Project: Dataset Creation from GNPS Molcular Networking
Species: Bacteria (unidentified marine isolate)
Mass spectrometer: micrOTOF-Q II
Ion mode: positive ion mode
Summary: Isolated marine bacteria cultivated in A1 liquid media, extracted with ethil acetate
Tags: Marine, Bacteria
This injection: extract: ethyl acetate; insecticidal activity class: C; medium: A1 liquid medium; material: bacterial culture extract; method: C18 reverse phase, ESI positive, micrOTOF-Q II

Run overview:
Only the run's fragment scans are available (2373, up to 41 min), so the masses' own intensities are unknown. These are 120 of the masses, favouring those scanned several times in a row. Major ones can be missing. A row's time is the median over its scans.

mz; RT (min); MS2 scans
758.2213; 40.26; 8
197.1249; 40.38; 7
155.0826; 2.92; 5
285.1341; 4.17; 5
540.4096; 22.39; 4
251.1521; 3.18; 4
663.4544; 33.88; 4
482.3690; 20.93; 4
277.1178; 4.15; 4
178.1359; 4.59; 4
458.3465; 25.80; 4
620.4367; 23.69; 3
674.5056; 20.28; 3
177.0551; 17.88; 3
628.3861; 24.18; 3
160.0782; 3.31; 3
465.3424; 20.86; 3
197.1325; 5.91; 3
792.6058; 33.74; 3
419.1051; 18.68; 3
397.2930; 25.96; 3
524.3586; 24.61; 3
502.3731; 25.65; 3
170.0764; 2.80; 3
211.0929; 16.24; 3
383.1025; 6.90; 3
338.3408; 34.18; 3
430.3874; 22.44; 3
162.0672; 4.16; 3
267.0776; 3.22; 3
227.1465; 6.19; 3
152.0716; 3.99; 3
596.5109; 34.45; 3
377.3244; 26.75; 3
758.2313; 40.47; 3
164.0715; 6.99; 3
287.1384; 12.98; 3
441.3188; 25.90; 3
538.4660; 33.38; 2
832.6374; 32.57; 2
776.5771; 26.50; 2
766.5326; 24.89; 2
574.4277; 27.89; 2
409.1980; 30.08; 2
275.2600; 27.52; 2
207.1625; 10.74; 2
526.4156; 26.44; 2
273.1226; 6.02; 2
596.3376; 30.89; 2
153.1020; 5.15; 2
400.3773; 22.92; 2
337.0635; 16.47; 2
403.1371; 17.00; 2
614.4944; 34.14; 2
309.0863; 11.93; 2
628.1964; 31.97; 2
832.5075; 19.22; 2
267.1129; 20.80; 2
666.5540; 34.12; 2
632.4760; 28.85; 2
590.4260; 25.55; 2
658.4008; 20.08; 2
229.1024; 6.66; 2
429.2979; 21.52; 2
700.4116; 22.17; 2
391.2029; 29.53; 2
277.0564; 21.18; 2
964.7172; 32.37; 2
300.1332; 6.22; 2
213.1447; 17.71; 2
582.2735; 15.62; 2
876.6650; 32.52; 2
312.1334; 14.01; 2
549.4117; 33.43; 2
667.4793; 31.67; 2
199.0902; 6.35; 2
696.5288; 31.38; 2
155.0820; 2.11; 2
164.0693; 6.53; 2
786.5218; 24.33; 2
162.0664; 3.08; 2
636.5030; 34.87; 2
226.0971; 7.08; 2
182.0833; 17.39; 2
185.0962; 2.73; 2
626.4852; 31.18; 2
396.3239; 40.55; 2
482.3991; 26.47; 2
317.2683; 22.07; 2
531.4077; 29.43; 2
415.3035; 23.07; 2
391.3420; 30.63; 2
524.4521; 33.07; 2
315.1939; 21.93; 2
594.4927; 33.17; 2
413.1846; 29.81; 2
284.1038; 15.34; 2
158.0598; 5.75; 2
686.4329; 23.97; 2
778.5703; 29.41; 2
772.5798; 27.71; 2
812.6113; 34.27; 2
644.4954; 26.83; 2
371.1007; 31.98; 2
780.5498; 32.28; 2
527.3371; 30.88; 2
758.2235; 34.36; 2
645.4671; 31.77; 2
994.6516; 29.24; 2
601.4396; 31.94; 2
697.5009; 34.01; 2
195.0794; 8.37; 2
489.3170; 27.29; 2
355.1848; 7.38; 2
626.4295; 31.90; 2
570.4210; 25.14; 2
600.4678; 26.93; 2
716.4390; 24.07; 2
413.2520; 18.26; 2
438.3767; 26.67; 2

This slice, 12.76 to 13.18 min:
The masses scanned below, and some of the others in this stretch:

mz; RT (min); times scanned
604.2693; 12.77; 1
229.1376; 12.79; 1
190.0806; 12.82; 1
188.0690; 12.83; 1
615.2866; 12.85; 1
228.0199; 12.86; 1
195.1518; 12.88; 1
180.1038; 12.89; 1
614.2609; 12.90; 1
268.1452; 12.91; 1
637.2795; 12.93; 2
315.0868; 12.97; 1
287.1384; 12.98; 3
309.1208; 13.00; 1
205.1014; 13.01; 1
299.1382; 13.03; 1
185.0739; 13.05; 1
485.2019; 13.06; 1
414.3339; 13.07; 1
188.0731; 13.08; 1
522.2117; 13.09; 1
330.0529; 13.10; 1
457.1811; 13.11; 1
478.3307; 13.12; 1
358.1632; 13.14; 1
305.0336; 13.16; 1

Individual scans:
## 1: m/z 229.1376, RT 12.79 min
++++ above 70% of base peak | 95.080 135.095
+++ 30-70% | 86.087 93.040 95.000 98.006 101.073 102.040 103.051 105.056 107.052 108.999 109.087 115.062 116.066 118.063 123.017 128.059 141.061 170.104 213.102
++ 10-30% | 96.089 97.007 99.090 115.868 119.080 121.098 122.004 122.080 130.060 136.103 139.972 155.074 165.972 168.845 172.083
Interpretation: Small ions: 122.080 C4H12NO3+, 99.090 C5H11N2+.

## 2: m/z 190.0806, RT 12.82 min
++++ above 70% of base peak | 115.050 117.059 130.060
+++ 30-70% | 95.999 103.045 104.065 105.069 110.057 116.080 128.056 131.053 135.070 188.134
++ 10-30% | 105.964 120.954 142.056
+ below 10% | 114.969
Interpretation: Losses from the precursor: C2H4O2 to 130.060, C2H2O3 to 116.080.

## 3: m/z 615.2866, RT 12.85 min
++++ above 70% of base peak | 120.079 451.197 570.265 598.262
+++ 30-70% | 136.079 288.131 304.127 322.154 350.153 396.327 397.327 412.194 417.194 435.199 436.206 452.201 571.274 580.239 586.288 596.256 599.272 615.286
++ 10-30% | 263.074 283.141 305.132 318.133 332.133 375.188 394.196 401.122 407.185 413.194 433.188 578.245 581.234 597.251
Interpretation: Ranked ion formulas (unconfirmed): C27H43N4O12+ 0.18. Losses from the precursor: CH3NO to 570.265.

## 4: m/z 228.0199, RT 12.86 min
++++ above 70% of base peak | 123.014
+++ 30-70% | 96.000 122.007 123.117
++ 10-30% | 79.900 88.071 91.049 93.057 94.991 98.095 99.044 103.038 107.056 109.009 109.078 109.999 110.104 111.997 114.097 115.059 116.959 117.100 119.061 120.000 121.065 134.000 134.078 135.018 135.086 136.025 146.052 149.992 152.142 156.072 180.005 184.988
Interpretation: Unknown.

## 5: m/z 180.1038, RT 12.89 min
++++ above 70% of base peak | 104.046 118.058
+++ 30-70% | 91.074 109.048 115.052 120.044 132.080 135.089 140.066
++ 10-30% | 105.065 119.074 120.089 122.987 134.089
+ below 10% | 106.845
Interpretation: Ion formula probably C10H14NO2+. This scan alone may not settle the call. Much of the strong signal is not assigned to this ion.

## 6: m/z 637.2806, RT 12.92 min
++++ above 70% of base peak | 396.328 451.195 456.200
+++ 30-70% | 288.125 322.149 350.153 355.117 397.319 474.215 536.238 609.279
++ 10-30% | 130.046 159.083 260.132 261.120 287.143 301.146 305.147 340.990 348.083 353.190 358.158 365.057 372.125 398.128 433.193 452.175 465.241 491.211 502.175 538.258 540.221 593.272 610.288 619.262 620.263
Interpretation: Losses from the precursor: H2O to 619.262, CO to 609.279.

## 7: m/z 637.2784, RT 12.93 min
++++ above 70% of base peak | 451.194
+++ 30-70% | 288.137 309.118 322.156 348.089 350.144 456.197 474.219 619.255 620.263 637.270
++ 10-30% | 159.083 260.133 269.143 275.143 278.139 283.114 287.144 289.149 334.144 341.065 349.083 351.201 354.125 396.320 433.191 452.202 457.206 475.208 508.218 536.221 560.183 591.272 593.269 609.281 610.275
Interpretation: Ranked ion formulas (unconfirmed): C34H41N2O10+ 0.27. Losses from the precursor: CO to 609.281, CH2O2 to 591.272.

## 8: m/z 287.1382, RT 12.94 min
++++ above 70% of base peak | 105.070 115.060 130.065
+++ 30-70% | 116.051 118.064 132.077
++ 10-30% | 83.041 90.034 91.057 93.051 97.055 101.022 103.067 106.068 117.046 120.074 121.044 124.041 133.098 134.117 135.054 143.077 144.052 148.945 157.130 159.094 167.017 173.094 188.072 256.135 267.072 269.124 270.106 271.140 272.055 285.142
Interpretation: C16H19N2O3+; most likely C16H18N2O3 as [M+H]+. No structure assigned.

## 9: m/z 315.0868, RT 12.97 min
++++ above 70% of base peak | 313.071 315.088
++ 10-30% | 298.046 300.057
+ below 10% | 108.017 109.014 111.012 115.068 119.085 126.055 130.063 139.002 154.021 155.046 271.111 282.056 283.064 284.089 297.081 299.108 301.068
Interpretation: Ion formula probably C17H15O6+.

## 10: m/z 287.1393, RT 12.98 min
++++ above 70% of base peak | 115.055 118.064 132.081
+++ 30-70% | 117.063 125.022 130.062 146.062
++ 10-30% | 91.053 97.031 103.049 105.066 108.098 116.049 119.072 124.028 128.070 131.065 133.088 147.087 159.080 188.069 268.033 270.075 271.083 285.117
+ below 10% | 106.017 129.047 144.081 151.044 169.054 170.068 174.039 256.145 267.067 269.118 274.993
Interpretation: Tentatively CC(=O)C=C(C)NC(Cc1c[nH]c2ccccc12)C(=O)O (C16H18N2O3, [M+H]+).
Assigned peaks: 91.053: C7H7+ | 103.049: C3H7N2O2+ | 105.066: C3H9N2O2+ | 115.055: C9H7+ | 116.049: C8H6N+ | 118.064: C8H8N+ | 125.022: C6H5O3+ | 128.070: C6H10NO2+ | 132.081: C9H10N+ | 144.081: C10H10N+ | 159.080: C11H11O+ | 188.069: C11H10NO2+ (loss of C5H9NO)
Possible structures for C16H18N2O3 [M+H]+ (probability): CC(=O)C=C(C)NC(Cc1c[nH]c2ccccc12)C(=O)O, p=0.69 | not listed, p=0.31

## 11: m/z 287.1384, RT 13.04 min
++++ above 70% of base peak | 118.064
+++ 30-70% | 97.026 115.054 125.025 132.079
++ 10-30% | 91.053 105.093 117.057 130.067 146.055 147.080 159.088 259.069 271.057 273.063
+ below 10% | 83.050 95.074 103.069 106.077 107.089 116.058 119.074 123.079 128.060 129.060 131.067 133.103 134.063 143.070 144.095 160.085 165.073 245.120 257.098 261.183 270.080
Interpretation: Ion formula probably C16H19N2O3+.
Assigned peaks: 83.050: C5H7O+ | 91.053: C7H7+ | 115.054: C9H7+ | 118.064: C8H8N+ | 123.079: C8H11O+ | 132.079: C9H10N+ | 143.070: C7H11O3+ | 147.080: C10H11O+
Possible structures for C16H18N2O3 [M+H]+ (probability): CC(=O)C=C(C)NC(Cc1c[nH]c2ccccc12)C(=O)O, p=0.19 | not listed, p=0.81

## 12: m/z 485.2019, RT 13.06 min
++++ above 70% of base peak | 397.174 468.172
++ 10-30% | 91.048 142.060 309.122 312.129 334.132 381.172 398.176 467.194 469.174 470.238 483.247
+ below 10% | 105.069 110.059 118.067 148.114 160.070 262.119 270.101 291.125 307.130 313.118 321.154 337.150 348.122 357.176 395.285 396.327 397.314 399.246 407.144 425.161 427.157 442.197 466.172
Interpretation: Ranked ion formulas (unconfirmed): C24H29N4O7+ 0.59. If C24H29N4O7+: peaks explained: 468.172 C24H26N3O7+, 467.194 C24H27N4O6+, 442.197 C23H28N3O6+, 427.157 C21H23N4O6+, 348.122 C21H18NO4+, 334.132 C23H16N3+, 160.070 C5H10N3O3+, 142.060 C5H8N3O2+, 110.059 C6H8NO+, 105.069 C8H9+, 91.048 C2H7N2O2+. Losses from the precursor: NH3 to 468.172.

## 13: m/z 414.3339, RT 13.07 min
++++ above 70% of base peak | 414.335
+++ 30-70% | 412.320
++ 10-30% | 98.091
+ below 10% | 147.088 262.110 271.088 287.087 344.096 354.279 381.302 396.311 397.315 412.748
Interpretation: Ion formula probably C27H44NO2+. This scan alone may not settle the call.

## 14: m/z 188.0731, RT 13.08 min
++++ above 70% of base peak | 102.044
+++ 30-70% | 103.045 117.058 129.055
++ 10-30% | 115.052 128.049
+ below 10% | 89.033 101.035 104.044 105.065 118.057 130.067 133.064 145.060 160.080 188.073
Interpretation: Ranked ion formulas (unconfirmed): C8H11FNO3+ 0.90. Top candidate: [M+H]+ of C8H10FNO3. If C8H11FNO3+: fragment formulas: 133.064 C6H10FO2+, 130.067 C6H9FNO+, 129.055 C6H9O3+, 128.049 C6H7FNO+.

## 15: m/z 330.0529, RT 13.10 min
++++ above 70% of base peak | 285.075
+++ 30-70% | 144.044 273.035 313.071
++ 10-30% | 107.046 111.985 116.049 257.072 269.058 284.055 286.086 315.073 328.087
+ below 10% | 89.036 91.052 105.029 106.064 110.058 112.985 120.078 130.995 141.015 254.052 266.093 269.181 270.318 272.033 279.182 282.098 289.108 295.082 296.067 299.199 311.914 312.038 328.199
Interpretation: Tentatively Indolokine A3, O=C(O)CNC(=O)c1csc(C(=O)c2c[nH]c3ccccc23)n1 (C15H11N3O4S, [M+H]+). This scan alone may not settle the call.
Assigned peaks: 89.036: C7H5+ | 91.052: C7H7+ | 105.029: C2H5N2O3+ | 106.064: C7H8N+ | 111.985: C4H2NOS+ | 112.985: C4HO4+ | 116.049: C8H6N+ | 144.044: C9H6NO+ | 254.052: C13H8N3O3+ (loss of C2H4OS) | 266.093: C15H12N3O2+ (loss of O2S) | 272.033: C14H10NO3S+ (loss of CH2N2O) | 296.067: C15H10N3O4+ (loss of H2S)
Possible structures for C15H11N3O4S [M+H]+ (probability): Indolokine A3, O=C(O)CNC(=O)c1csc(C(=O)c2c[nH]c3ccccc23)n1, p=0.65 | not listed, p=0.35

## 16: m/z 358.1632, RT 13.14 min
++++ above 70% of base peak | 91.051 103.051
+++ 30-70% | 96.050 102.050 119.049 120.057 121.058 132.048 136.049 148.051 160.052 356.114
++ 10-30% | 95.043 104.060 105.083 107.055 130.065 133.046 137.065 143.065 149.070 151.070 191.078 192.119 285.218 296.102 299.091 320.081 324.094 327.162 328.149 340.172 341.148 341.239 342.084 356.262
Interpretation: Losses from the precursor: CH2O to 328.149, C3H9N to 299.091.

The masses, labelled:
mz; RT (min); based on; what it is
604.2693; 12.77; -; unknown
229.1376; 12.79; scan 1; unknown
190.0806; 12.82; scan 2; unknown
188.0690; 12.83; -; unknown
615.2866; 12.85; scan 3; unknown
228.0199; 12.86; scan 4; unknown
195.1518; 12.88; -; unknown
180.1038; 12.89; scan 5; tentatively C10H14NO2+ (the spectrum may be mixed)
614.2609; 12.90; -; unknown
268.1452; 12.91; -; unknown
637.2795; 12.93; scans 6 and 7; unknown
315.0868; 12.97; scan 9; tentatively C17H15O6+
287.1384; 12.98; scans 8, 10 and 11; tentatively CC(=O)C=C(C)NC(Cc1c[nH]c2ccccc12)C(=O)O, C16H18N2O3 [M+H]+
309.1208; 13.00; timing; probably [M+Na]+ of the molecule that gives 287.1384 (tentatively CC(=O)C=C(C)NC(Cc1c[nH]c2ccccc12)C(=O)O)
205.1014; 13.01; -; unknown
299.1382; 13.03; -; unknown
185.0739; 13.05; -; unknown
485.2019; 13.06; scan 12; unknown
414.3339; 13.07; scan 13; tentatively C27H44NO2+
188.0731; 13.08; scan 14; unknown
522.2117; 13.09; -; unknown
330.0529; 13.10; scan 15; tentatively Indolokine A3, C15H11N3O4S [M+H]+
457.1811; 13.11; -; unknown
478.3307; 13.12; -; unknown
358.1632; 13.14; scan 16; unknown
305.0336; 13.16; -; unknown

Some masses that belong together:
- At 12.98 min, 2 masses probably come from one molecule, tentatively CC(=O)C=C(C)NC(Cc1c[nH]c2ccccc12)C(=O)O (C16H18N2O3): 287.1384 [M+H]+ and 309.1208 [M+Na]+.